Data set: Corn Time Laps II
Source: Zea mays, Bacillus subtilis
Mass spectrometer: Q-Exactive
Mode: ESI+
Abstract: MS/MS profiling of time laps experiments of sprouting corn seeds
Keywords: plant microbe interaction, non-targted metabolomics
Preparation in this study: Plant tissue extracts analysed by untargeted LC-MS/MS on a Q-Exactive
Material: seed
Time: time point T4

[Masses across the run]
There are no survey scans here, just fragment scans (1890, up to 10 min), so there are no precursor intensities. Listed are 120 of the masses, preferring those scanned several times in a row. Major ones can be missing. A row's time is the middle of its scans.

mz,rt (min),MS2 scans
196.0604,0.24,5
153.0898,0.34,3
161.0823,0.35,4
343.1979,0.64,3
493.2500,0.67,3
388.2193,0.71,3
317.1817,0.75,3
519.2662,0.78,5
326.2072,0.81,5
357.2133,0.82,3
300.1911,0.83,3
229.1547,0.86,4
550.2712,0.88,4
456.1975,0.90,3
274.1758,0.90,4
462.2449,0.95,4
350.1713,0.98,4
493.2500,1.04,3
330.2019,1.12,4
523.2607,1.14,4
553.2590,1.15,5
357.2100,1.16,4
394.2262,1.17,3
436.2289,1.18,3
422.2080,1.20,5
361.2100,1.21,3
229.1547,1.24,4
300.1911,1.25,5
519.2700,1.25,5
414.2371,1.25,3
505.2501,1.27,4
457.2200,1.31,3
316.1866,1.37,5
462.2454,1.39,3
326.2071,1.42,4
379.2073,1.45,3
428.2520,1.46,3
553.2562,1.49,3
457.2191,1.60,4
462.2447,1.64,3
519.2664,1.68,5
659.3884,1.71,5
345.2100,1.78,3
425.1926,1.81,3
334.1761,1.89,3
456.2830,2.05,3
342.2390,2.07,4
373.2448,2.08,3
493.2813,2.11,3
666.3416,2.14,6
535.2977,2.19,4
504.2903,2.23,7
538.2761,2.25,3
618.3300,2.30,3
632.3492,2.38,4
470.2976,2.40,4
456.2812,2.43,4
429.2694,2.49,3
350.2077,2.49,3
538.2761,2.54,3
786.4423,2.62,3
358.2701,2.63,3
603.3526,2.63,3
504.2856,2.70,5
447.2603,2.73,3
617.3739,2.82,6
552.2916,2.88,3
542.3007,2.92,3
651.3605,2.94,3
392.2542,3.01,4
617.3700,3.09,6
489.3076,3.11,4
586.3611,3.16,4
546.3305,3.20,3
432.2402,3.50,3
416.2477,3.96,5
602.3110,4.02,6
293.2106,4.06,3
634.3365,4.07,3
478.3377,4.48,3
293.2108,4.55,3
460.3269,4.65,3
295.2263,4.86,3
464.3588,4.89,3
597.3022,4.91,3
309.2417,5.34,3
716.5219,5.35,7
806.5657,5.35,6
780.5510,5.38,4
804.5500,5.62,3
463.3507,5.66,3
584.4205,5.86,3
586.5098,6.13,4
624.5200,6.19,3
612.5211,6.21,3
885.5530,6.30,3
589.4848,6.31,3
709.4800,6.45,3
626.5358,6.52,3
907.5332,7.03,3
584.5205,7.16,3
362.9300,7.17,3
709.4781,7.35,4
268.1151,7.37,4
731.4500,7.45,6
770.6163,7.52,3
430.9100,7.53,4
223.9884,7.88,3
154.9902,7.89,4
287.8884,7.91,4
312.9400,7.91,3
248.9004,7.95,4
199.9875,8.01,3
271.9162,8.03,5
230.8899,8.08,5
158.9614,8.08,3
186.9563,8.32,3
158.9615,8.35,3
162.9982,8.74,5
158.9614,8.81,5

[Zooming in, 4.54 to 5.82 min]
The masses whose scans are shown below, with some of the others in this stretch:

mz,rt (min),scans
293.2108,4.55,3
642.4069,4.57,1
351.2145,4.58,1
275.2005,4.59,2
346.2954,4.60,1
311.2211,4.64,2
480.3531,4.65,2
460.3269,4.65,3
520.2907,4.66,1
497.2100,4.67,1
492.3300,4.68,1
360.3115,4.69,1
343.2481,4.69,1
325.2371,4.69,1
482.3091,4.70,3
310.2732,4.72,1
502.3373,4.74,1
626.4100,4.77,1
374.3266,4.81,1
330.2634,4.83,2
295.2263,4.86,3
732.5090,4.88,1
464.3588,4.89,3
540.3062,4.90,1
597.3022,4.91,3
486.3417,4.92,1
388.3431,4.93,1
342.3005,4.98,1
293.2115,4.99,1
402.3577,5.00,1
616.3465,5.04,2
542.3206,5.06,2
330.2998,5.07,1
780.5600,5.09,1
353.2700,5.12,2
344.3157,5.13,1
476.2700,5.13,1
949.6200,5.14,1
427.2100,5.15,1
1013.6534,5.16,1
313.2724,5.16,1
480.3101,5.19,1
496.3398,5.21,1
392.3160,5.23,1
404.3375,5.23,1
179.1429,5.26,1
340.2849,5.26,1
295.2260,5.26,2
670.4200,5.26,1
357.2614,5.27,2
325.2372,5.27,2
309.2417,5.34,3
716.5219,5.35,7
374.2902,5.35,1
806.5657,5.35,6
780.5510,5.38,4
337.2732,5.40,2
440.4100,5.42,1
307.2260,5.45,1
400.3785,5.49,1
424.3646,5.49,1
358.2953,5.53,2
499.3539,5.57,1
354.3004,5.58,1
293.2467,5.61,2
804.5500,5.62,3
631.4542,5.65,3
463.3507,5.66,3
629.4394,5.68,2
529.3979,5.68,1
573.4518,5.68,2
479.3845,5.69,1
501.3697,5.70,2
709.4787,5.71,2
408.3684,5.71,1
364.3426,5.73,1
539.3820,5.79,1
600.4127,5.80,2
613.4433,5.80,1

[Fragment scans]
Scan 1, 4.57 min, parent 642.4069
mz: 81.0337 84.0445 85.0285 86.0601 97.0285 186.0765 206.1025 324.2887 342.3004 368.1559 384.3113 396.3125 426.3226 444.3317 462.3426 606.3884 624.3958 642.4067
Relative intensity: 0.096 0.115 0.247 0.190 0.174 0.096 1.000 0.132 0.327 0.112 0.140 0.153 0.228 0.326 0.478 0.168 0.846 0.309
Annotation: Likely formula C30H59NO13 ([M+H]+, ion C30H60NO13+).
Structure candidates for C30H59NO13 [M+H]+, most likely first:
  CCCCCCCCCCCCCCC(O)C(O)C(N)C(O)C1OC(CO)C(OC2OC(CO)C(O)C(O)C2O)C(O)C1O: 0.14
  CCCCCCCCCCCCCCCC(O)C(N)C(O)C1(CO)OC(OC2C(CO)OC(O)C(O)C2O)C(O)C(O)C1O: 0.08
  CCCCCCCCCCCCCCC(O)C(O)C(CO)NCC1(O)OCC(O)C(OC2OC(CO)C(O)C(O)C2O)C1O: 0.06
  something else: 0.72
Annotated peaks:
  642.4067 C30H60NO13+ (precursor)
  624.3958 C30H58NO12+ loss of H2O
  606.3884 C30H56NO11+ loss of 2 H2O
  462.3426 C24H48NO7+ loss of C6H12O6
  444.3317 C24H46NO6+ loss of C6H14O7
  384.3113 C22H42NO4+
  368.1559 C14H26NO10+
  342.3004 C20H40NO3+
  324.2887 C20H38NO2+
  206.1025 C8H16NO5+
  186.0765 C8H12NO4+
  97.0285 C5H5O2+
  86.0601 C4H8NO+
  85.0285 C4H5O2+
  84.0445 C4H6NO+
  81.0337 C5H5O+

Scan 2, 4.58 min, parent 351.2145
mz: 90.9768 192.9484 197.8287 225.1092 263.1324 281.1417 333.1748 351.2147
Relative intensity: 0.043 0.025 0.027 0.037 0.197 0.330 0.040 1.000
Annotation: Tentative composition C20H31O5+. This scan alone may not settle the call.

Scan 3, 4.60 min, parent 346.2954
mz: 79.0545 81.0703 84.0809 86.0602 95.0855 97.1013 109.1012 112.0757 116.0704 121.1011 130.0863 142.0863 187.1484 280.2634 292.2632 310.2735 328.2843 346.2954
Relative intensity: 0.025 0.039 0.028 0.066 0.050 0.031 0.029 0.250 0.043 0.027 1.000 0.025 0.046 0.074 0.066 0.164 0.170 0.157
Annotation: Likely formula C19H39NO4 ([M+H]+, ion C19H40NO4+).
Annotated peaks:
  346.2954 C19H40NO4+ (precursor)
  328.2843 C19H38NO3+ loss of H2O
  310.2735 C19H36NO2+ loss of 2 H2O
  292.2632 C19H34NO+ loss of 3 H2O
  280.2634 C18H34NO+
  187.1484 C14H19+
  130.0863 C6H12NO2+
  116.0704 C5H10NO2+
  112.0757 C6H10NO+
  95.0855 C7H11+
  86.0602 C4H8NO+

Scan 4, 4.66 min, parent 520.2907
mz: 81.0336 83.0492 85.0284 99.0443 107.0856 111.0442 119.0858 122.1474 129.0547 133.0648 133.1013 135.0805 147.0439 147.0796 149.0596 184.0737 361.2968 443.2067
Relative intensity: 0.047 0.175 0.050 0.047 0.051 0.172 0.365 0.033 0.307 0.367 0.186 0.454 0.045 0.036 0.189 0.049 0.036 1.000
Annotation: Likely formula C28H38O8 ([M+NH4]+, ion C28H42NO8+).
Annotated peaks:
  443.2067 C25H31O7+
  149.0596 C9H9O2+
  147.0439 C9H7O2+
  135.0805 C9H11O+
  133.1013 C10H13+
  133.0648 C9H9O+
  129.0547 C6H9O3+
  119.0858 C9H11+
  111.0442 C6H7O2+
  107.0856 C8H11+
  99.0443 C5H7O2+
  85.0284 C4H5O2+
  83.0492 C5H7O+
  81.0336 C5H5O+

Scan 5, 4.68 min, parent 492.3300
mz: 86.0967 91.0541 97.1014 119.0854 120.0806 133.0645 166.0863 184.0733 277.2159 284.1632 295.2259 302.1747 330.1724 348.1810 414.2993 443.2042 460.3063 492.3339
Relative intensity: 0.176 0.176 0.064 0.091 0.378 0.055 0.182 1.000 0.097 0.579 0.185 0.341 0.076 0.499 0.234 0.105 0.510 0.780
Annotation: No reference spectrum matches. Candidate ion formulas, none certain: C28H46NO6+ 0.39. Losses from the precursor: CH4O to 460.3063. By mass alone: 120.0806 C8H10N+, 119.0854 C9H11+, 97.1014 C7H13+, 91.0541 C7H7+, 86.0967 C5H12N+. Often a marker: 120.0806 (phenylalanine immonium), 91.0541 (benzyl or tropylium); isomers are possible.

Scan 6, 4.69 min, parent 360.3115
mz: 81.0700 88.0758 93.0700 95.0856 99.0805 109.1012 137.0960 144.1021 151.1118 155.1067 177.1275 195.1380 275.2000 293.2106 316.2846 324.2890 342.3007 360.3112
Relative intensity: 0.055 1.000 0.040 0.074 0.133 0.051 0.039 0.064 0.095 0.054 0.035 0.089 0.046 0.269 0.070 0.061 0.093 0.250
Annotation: Tentative composition C20H42NO4+.
Annotated peaks:
  360.3112 C20H42NO4+ (precursor)
  342.3007 C20H40NO3+ loss of H2O
  324.2890 C20H38NO2+ loss of 2 H2O
  316.2846 C18H38NO3+ loss of C2H4O
  195.1380 C12H19O2+
  155.1067 C9H15O2+
  151.1118 C10H15O+
  144.1021 C7H14NO2+
  109.1012 C8H13+
  99.0805 C6H11O+
  95.0856 C7H11+
  93.0700 C7H9+
  88.0758 C4H10NO+
  81.0700 C6H9+

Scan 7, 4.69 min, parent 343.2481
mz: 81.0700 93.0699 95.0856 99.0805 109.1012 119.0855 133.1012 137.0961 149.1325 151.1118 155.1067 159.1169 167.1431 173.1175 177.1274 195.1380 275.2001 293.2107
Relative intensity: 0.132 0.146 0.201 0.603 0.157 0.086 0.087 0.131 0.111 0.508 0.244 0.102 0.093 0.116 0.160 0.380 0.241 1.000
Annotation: Tentatively the lipid FA 18:2;O3 methyl ester (C19H34O5, [M+H]+).
Annotated peaks:
  293.2107 C18H29O3+
  275.2001 C18H27O2+
  195.1380 C12H19O2+ loss of C7H16O3
  177.1274 C12H17O+
  173.1175 C9H17O3+ loss of C10H18O2
  167.1431 C11H19O+ loss of C8H16O4
  159.1169 C12H15+
  155.1067 C9H15O2+ loss of C10H20O3
  151.1118 C10H15O+ loss of C9H20O4
  149.1325 C11H17+ loss of C8H18O5
  137.0961 C9H13O+
  133.1012 C10H13+
  119.0855 C9H11+
  109.1012 C8H13+
  99.0805 C6H11O+
  95.0856 C7H11+
  93.0699 C7H9+
  81.0700 C6H9+

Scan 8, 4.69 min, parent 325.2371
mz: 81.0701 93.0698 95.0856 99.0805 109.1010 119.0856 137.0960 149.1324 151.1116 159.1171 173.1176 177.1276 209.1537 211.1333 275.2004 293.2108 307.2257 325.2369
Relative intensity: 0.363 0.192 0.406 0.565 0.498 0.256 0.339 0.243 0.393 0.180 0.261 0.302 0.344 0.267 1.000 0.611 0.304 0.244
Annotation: Appears at about the same time as scan 7, and the two masses fit one molecule, C19H34O5, as [M+H]+ there and [M+H-H2O]+ here. From this scan alone: Tentatively the lipid FA 18:3;O2 methyl ester (C19H32O4, [M+H]+).
Annotated peaks:
  325.2369 C19H33O4+ (precursor)
  307.2257 C19H31O3+ loss of H2O
  293.2108 C18H29O3+ loss of CH4O
  275.2004 C18H27O2+
  211.1333 C12H19O3+ loss of C7H14O
  209.1537 C13H21O2+ loss of C6H12O2
  177.1276 C12H17O+ loss of C7H16O3
  173.1176 C9H17O3+ loss of C10H16O
  159.1171 C12H15+
  151.1116 C10H15O+ loss of C9H18O3
  149.1324 C11H17+ loss of C8H16O4
  137.0960 C9H13O+ loss of C10H20O3
  119.0856 C9H11+
  109.1010 C8H13+
  99.0805 C6H11O+
  95.0856 C7H11+
  93.0698 C7H9+
  81.0701 C6H9+

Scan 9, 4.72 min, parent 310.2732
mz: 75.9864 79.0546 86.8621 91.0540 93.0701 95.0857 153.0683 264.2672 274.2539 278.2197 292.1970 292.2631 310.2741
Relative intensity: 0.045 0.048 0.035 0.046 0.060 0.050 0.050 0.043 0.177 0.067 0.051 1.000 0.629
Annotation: Ion formula C19H36NO2+; adduct and structure open.
Annotated peaks:
  310.2741 C19H36NO2+ (precursor)
  292.2631 C19H34NO+ loss of H2O
  274.2539 C19H32N+ loss of 2 H2O
  264.2672 C18H34N+ loss of CH2O2
  95.0857 C7H11+
  93.0701 C7H9+
  91.0540 C7H7+
  79.0546 C6H7+

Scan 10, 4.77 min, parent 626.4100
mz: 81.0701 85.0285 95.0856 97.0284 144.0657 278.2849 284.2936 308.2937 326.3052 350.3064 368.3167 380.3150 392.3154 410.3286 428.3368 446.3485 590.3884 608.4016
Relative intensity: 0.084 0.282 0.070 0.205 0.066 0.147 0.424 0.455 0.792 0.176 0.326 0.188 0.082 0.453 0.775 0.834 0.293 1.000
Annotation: Likely formula C30H59NO12 ([M+H]+, ion C30H60NO12+).
Structure candidates for C30H59NO12 [M+H]+, most likely first:
  CCCCCCCCCCCCCCCC(O)C(N)C(O)C1OC(CO)C(OC2OC(CO)C(O)C(O)C2O)C(O)C1O: 0.09
  CCCCCCCCCCCCCCCC(O)C(CO)NC1OC(CO)C(OC2OC(CO)C(O)C(O)C2O)C(O)C1O (in silico): 0.04
  something else: 0.87
Annotated peaks:
  608.4016 C30H58NO11+ loss of H2O
  590.3884 C30H56NO10+ loss of 2 H2O
  446.3485 C24H48NO6+ loss of C6H12O6
  428.3368 C24H46NO5+ loss of C6H14O7
  368.3167 C22H42NO3+
  326.3052 C20H40NO2+
  308.2937 C20H38NO+
  284.2936 C18H38NO+
  278.2849 C19H36N+
  144.0657 C6H10NO3+
  97.0284 C5H5O2+
  95.0856 C7H11+
  85.0285 C4H5O2+
  81.0701 C6H9+

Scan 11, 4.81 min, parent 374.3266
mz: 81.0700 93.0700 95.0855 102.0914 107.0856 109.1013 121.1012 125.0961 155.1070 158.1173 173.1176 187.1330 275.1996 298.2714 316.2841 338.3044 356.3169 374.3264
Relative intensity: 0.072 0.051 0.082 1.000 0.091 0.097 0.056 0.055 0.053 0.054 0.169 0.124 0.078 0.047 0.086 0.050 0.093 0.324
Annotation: Ion formula C21H44NO4+; adduct and structure open.
Annotated peaks:
  374.3264 C21H44NO4+ (precursor)
  356.3169 C21H42NO3+ loss of H2O
  338.3044 C21H40NO2+ loss of 2 H2O
  316.2841 C18H38NO3+ loss of C3H6O
  187.1330 C10H19O3+ loss of C11H25NO
  173.1176 C9H17O3+
  158.1173 C8H16NO2+
  155.1070 C9H15O2+
  125.0961 C8H13O+
  121.1012 C9H13+
  109.1013 C8H13+
  107.0856 C8H11+
  102.0914 C5H12NO+
  95.0855 C7H11+
  93.0700 C7H9+
  81.0700 C6H9+

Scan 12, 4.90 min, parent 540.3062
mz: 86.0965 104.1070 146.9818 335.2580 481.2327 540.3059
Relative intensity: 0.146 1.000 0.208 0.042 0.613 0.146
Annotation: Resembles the [M+Na]+ spectrum of LPC 18:1 (m/z 544.3374); the precursor differs by -H4. That gives C26H48NO7P ([M+Na]+). Suggests four fewer hydrogens (two more double bonds or rings).
Annotated peaks:
  540.3059 C26H48NNaO7P+ (precursor)
  481.2327 C23H39NaO7P+ loss of C3H9N
  335.2580 C21H35O3+
  146.9818 C2H5NaO4P+
  104.1070 C5H14NO+
  86.0965 C5H12N+

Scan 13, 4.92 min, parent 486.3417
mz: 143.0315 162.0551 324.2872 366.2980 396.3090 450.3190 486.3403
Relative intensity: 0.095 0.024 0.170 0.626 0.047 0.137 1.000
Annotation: Likely formula C24H49NO7 ([M+Na]+, ion C24H49NNaO7+).
Annotated peaks:
  486.3403 C24H49NNaO7+ (precursor)
  324.2872 C18H39NNaO2+ loss of C6H10O5
  143.0315 C4H8NaO4+

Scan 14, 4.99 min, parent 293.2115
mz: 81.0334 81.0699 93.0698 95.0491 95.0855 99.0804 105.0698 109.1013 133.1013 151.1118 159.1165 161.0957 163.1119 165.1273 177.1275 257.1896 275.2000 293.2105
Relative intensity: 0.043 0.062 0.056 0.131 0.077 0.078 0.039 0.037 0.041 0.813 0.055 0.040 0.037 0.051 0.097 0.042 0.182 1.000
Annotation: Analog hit: FA 18:3;O | [M+H-H2O]+ | delta +15.9949 | +O. Ion formula C18H29O3+. The link is tentative.
Annotated peaks:
  293.2105 C18H29O3+ (precursor)
  275.2000 C18H27O2+ loss of H2O
  257.1896 C18H25O+ loss of 2 H2O
  177.1275 C12H17O+ loss of C6H12O2
  165.1273 C11H17O+ loss of C7H12O2
  163.1119 C11H15O+ loss of C7H14O2
  161.0957 C11H13O+ loss of C7H16O2
  159.1165 C12H15+ loss of C6H14O3
  151.1118 C10H15O+ loss of C8H14O2
  133.1013 C10H13+ loss of C8H16O3
  109.1013 C8H13+ loss of C10H16O3
  105.0698 C8H9+ loss of C10H20O3
  99.0804 C6H11O+ loss of C12H18O2
  95.0855 C7H11+ loss of C11H18O3
  95.0491 C6H7O+ loss of C12H22O2
  93.0698 C7H9+
  81.0699 C6H9+

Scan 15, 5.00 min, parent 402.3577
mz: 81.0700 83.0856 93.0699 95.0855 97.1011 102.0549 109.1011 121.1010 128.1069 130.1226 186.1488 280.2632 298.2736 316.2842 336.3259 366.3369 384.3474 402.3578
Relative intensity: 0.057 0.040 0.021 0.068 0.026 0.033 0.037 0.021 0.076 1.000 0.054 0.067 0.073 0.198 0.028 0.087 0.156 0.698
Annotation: Likely formula C23H47NO4 ([M+H]+, ion C23H48NO4+).
Annotated peaks:
  402.3578 C23H48NO4+ (precursor)
  384.3474 C23H46NO3+ loss of H2O
  366.3369 C23H44NO2+ loss of 2 H2O
  316.2842 C18H38NO3+ loss of C5H10O
  298.2736 C18H36NO2+ loss of C5H12O2
  186.1488 C10H20NO2+
  130.1226 C7H16NO+
  128.1069 C7H14NO+
  95.0855 C7H11+
  81.0700 C6H9+

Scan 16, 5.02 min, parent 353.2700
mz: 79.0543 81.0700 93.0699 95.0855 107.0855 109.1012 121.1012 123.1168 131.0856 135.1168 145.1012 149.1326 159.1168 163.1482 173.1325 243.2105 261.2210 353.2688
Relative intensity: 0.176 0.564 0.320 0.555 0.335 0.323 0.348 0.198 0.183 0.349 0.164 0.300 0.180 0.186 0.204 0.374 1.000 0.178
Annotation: Tentatively the lipid MG 18:3 (C21H36O4, [M+H]+).
Annotated peaks:
  353.2688 C21H37O4+ (precursor)
  261.2210 C18H29O+ loss of C3H8O3
  243.2105 C18H27+
  173.1325 C13H17+
  163.1482 C12H19+ loss of C9H18O4
  159.1168 C12H15+
  149.1326 C11H17+
  145.1012 C11H13+
  135.1168 C10H15+
  131.0856 C10H11+
  123.1168 C9H15+
  121.1012 C9H13+
  109.1012 C8H13+
  107.0855 C8H11+
  95.0855 C7H11+
  93.0699 C7H9+
  81.0700 C6H9+
  79.0543 C6H7+

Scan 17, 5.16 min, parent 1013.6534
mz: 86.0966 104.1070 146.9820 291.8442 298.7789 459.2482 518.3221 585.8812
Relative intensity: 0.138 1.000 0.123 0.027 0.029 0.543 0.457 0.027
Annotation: Ion formula C48H100N2NaO14P2+; adduct and structure open. Class: Glycerophospholipids.
Annotated peaks:
  146.9820 C2H5NaO4P+
  104.1070 C5H14NO+
  86.0966 C5H12N+

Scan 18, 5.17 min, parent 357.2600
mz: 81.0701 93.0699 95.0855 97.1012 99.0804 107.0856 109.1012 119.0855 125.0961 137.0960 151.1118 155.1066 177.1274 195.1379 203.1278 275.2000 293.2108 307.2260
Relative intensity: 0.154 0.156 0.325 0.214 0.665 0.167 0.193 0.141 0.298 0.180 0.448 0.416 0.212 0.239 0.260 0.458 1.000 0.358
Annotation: Likely formula C20H36O5 ([M+H]+, ion C20H37O5+).
Annotated peaks:
  307.2260 C19H31O3+
  293.2108 C18H29O3+
  275.2000 C18H27O2+
  203.1278 C10H19O4+ loss of C10H18O
  195.1379 C12H19O2+ loss of C8H18O3
  177.1274 C12H17O+
  155.1066 C9H15O2+
  151.1118 C10H15O+
  137.0960 C9H13O+
  125.0961 C8H13O+
  119.0855 C9H11+
  109.1012 C8H13+
  107.0856 C8H11+
  99.0804 C6H11O+
  97.1012 C7H13+
  95.0855 C7H11+
  93.0699 C7H9+
  81.0701 C6H9+

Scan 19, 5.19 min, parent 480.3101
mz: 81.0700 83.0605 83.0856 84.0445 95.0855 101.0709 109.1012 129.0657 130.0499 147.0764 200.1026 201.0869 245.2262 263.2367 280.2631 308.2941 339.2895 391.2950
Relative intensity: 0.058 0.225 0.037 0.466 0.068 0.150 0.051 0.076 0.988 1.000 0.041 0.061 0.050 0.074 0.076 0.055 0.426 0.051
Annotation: [M+H]+ of LPE 18:1, C23H46NO7P (rule-based lipid annotation). Double-bond position and branching are not determined.
Annotated peaks:
  391.2950 C21H44O4P+ loss of C2H3NO3
  339.2895 C21H39O3+ loss of C2H8NO4P
  308.2941 C20H38NO+ loss of C3H9O6P
  280.2631 C18H34NO+
  263.2367 C18H31O+
  245.2262 C18H29+
  130.0499 C5H8NO3+
  109.1012 C8H13+
  95.0855 C7H11+
  84.0445 C4H6NO+
  81.0700 C6H9+

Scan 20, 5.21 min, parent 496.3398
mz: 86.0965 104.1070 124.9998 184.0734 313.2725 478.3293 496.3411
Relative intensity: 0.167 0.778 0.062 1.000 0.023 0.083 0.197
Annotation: Lipid: LPC 16:0 (C24H50NO7P, [M+H]+). The spectrum gives chain length, not branching or attachment site.
Annotated peaks:
  496.3411 C24H51NO7P+ (precursor)
  478.3293 C24H49NO6P+ loss of H2O
  184.0734 C5H15NO4P+
  124.9998 C2H6O4P+
  104.1070 C5H14NO+
  86.0965 C5H12N+

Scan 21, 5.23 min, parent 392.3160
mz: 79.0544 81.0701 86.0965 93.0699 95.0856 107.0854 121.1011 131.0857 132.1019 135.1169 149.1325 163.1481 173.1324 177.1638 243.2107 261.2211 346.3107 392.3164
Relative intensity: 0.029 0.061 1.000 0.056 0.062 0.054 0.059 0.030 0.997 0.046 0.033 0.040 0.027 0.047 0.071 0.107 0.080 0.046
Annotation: Likely formula C24H41NO3 ([M+H]+, ion C24H42NO3+).
Annotated peaks:
  392.3164 C24H42NO3+ (precursor)
  346.3107 C23H40NO+ loss of CH2O2
  261.2211 C18H29O+ loss of C6H13NO2
  243.2107 C18H27+ loss of C6H15NO3
  177.1638 C13H21+
  135.1169 C10H15+
  132.1019 C6H14NO2+
  121.1011 C9H13+
  107.0854 C8H11+
  95.0856 C7H11+
  93.0699 C7H9+
  86.0965 C5H12N+
  81.0701 C6H9+

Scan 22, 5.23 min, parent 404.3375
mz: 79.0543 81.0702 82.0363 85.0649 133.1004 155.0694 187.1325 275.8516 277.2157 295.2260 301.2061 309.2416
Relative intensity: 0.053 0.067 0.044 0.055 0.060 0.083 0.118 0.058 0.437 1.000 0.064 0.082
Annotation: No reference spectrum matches. Candidate ion formulas, none certain: C22H46NO5+ 0.27. By mass alone: 133.1004 C10H13+, 81.0702 C6H9+, 79.0543 C6H7+.

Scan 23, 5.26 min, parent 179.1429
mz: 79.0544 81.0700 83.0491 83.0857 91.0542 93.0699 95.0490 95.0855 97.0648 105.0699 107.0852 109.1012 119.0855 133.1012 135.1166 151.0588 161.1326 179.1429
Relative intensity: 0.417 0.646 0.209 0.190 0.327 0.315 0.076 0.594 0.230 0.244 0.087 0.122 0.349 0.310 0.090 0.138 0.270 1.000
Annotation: Ion formula C12H19O+; adduct and structure open.
Annotated peaks:
  179.1429 C12H19O+ (precursor)
  161.1326 C12H17+ loss of H2O
  135.1166 C10H15+ loss of C2H4O
  133.1012 C10H13+ loss of C2H6O
  119.0855 C9H11+ loss of C3H8O
  109.1012 C8H13+ loss of C4H6O
  107.0852 C8H11+ loss of C4H8O
  105.0699 C8H9+ loss of C4H10O
  97.0648 C6H9O+ loss of C6H10
  95.0855 C7H11+ loss of C5H8O
  95.0490 C6H7O+ loss of C6H12
  93.0699 C7H9+ loss of C5H10O
  91.0542 C7H7+ loss of C5H12O
  83.0857 C6H11+ loss of C6H8O
  83.0491 C5H7O+ loss of C7H12
  81.0700 C6H9+ loss of C6H10O
  79.0544 C6H7+ loss of C6H12O

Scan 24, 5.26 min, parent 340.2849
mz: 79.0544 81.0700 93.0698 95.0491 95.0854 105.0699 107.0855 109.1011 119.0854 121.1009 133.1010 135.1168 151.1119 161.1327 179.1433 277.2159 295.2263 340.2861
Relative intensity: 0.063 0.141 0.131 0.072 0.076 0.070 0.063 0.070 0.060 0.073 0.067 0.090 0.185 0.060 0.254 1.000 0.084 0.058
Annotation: Ion formula C20H38NO3+; adduct and structure open.
Annotated peaks:
  340.2861 C20H38NO3+ (precursor)
  295.2263 C18H31O3+ loss of C2H7N
  277.2159 C18H29O2+
  179.1433 C12H19O+ loss of C8H19NO2
  161.1327 C12H17+
  151.1119 C10H15O+ loss of C10H23NO2
  135.1168 C10H15+
  133.1010 C10H13+
  121.1009 C9H13+
  119.0854 C9H11+
  109.1011 C8H13+
  107.0855 C8H11+
  105.0699 C8H9+
  95.0854 C7H11+
  95.0491 C6H7O+
  93.0698 C7H9+
  81.0700 C6H9+
  79.0544 C6H7+

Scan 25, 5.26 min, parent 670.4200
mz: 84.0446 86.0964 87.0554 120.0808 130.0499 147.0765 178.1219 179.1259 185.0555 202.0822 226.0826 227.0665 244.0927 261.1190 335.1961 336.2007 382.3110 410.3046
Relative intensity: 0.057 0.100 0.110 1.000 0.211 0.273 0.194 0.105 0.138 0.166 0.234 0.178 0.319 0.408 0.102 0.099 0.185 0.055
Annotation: Likely formula C36H55N5O7 ([M+H]+, ion C36H56N5O7+). Class: Carboxylic acids and derivatives.
Structure candidates for C36H55N5O7 [M+H]+, most likely first:
  CCCCCC=CCC=CCCCCCCCC(=O)NC(Cc1ccccc1)C(=O)NC(CC(N)=O)C(=O)NC(CCC(N)=O)C(=O)O (in silico): 0.12
  CCCCCC=CCC=CCCCCCCCC(=O)NC(Cc1ccccc1)C(=O)NC(CCC(N)=O)C(=O)NC(CC(N)=O)C(=O)O (in silico): 0.03
  something else: 0.85
Annotated peaks:
  410.3046 C27H40NO2+
  382.3110 C26H40NO+
  336.2007 C15H30NO7+
  335.1961 C18H27N2O4+
  261.1190 C9H17N4O5+
  244.0927 C9H14N3O5+
  227.0665 C9H11N2O5+
  226.0826 C9H12N3O4+
  202.0822 C7H12N3O4+
  185.0555 C7H9N2O4+
  178.1219 C11H16NO+
  147.0765 C5H11N2O3+
  130.0499 C5H8NO3+
  120.0808 C8H10N+
  87.0554 C3H7N2O+
  86.0964 C5H12N+
  84.0446 C4H6NO+

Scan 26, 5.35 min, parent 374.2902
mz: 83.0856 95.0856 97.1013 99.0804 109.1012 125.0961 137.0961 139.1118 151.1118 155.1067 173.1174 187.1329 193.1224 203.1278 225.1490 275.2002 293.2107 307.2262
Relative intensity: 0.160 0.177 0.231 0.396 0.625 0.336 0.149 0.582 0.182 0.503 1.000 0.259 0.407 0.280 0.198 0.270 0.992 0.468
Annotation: Comes out with scan 18, and together they fit one molecule, C20H36O5, as [M+H]+ there and [M+NH4]+ here. So this ion is probably C20H40NO5+.
Annotated peaks:
  307.2262 C19H31O3+
  293.2107 C18H29O3+
  275.2002 C18H27O2+
  203.1278 C10H19O4+ loss of C10H21NO
  193.1224 C12H17O2+
  187.1329 C10H19O3+ loss of C10H21NO2
  173.1174 C9H17O3+
  155.1067 C9H15O2+
  151.1118 C10H15O+
  139.1118 C9H15O+
  137.0961 C9H13O+
  125.0961 C8H13O+
  109.1012 C8H13+
  99.0804 C6H11O+
  97.1013 C7H13+
  95.0856 C7H11+
  83.0856 C6H11+

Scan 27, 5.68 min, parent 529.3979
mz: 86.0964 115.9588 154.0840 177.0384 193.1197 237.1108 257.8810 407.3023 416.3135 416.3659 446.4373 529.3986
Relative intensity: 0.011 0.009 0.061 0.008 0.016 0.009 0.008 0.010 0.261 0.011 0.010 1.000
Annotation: Tentative composition C30H54N2NaO4+. Class: Carboxylic acids and derivatives. Another ion of the same compound would help confirm this.
Annotated peaks:
  529.3986 C30H54N2NaO4+ (precursor)
  193.1197 C10H18NaO2+
  154.0840 C6H13NNaO2+
  86.0964 C5H12N+

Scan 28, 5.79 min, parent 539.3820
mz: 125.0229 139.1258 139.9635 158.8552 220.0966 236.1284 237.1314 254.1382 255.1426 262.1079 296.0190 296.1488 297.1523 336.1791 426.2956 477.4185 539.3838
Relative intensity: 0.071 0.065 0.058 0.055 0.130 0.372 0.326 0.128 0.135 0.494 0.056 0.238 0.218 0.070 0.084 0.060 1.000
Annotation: Likely formula C31H52N2O4 ([M+Na]+, ion C31H52N2NaO4+). Class: Carboxylic acids and derivatives. This scan alone may not settle the call.
Annotated peaks:
  539.3838 C31H52N2NaO4+ (precursor)
  426.2956 C25H41NNaO3+ loss of C6H11NO
  296.1488 C16H21N2NaO2+•
  262.1079 C14H16NO4+
  254.1382 C13H20NO4+
  236.1284 C13H18NO3+
  220.0966 C12H14NO3+
  125.0229 C6H5O3+

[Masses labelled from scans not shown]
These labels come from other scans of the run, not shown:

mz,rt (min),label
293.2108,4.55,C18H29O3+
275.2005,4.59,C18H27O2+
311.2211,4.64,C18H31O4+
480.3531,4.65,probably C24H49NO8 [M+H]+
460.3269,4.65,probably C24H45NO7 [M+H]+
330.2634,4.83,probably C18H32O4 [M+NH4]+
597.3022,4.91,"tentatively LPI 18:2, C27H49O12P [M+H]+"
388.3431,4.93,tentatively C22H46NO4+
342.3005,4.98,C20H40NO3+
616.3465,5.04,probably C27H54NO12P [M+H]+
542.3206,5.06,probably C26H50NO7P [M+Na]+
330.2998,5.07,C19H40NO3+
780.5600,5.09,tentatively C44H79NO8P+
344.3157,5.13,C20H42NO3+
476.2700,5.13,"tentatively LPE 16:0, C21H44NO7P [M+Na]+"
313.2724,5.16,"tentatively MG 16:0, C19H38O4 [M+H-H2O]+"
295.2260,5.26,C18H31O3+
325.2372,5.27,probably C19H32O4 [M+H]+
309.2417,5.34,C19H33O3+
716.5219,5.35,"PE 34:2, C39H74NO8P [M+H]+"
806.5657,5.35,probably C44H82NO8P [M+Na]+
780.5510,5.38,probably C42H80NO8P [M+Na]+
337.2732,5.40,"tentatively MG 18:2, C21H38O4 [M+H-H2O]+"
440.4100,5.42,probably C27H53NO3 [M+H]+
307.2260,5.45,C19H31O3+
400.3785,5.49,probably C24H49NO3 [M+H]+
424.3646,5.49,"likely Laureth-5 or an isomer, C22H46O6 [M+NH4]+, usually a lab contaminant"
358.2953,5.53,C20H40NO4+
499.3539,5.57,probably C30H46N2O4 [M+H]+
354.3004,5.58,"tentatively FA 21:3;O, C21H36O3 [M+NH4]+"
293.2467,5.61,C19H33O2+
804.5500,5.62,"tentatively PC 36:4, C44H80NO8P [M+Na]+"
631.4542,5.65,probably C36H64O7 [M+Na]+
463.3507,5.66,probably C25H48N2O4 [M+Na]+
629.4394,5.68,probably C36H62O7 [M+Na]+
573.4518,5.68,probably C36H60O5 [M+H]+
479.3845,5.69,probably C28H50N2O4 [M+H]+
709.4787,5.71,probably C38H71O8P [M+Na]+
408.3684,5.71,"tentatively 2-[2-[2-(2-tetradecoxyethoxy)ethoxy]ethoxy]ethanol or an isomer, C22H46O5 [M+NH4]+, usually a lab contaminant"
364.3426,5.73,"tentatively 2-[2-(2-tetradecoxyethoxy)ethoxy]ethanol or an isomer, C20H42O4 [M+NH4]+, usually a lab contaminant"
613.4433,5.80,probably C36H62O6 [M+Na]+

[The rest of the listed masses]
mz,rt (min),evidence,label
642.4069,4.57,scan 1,probably C30H59NO13 [M+H]+
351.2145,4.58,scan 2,tentatively C20H31O5+
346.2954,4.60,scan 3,probably C19H39NO4 [M+H]+
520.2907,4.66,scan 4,probably C28H38O8 [M+NH4]+
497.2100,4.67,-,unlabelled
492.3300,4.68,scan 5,unlabelled
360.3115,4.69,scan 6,tentatively C20H42NO4+
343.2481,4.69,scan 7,"tentatively FA 18:2;O3 methyl ester, C19H34O5 [M+H]+"
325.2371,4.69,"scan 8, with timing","tentatively FA 18:3;O2 methyl ester, C19H32O4 [M+H]+, though it may just be [M+H-H2O]+ of the molecule that gives 343.2481 (tentatively FA 18:2;O3 methyl ester)"
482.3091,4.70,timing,probably [M+Na]+ of the molecule that gives 460.3269 (C24H45NO7)
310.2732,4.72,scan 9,C19H36NO2+
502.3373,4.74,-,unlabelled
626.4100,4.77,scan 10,probably C30H59NO12 [M+H]+
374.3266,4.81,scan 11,C21H44NO4+
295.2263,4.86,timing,probably [M+H-H2O]+ of the molecule that gives 330.2634 (C18H32O4)
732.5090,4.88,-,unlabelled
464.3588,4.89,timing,probably [M+H]+ of the molecule that gives 486.3417 (C24H49NO7)
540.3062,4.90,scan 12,probably C26H48NO7P [M+Na]+
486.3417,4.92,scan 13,probably C24H49NO7 [M+Na]+
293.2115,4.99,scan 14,C18H29O3+
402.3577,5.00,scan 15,probably C23H47NO4 [M+H]+
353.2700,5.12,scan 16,"tentatively MG 18:3, C21H36O4 [M+H]+"
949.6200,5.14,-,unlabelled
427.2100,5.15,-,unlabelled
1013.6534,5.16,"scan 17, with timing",probably [2M+Na]+ of the molecule that gives 496.3398 (LPC 16:0)
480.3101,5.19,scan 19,"LPE 18:1, C23H46NO7P [M+H]+"
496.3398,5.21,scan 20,"LPC 16:0, C24H50NO7P [M+H]+"
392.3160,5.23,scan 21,probably C24H41NO3 [M+H]+
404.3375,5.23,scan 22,unlabelled
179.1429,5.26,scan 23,C12H19O+
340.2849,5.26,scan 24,C20H38NO3+
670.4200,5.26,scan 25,probably C36H55N5O7 [M+H]+
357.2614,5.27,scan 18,probably C20H36O5 [M+H]+
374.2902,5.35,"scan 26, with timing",probably [M+NH4]+ of the molecule that gives 357.2614 (C20H36O5)
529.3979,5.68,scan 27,tentatively C30H54N2NaO4+
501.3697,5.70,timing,probably [M+Na]+ of the molecule that gives 479.3845 (C28H50N2O4)
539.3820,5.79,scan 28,probably C31H52N2O4 [M+Na]+
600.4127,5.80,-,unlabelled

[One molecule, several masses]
- At 4.65 min, 2 masses probably come from one molecule, C24H45NO7: 460.3269 [M+H]+ and 482.3091 [M+Na]+.
- At 4.83 min, 2 masses probably come from one molecule, C18H32O4: 330.2634 [M+NH4]+ and 295.2263 [M+H-H2O]+.
- At 4.92 min, 2 masses probably come from one molecule, C24H49NO7: 486.3417 [M+Na]+ and 464.3588 [M+H]+.
- At 5.21 min, 2 masses probably come from one molecule, LPC 16:0 (C24H50NO7P): 496.3398 [M+H]+ and 1013.6534 [2M+Na]+.
- At 5.27 min, 2 masses probably come from one molecule, C20H36O5: 357.2614 [M+H]+ and 374.2902 [M+NH4]+.
- At 5.69 min, 2 masses probably come from one molecule, C28H50N2O4: 479.3845 [M+H]+ and 501.3697 [M+Na]+.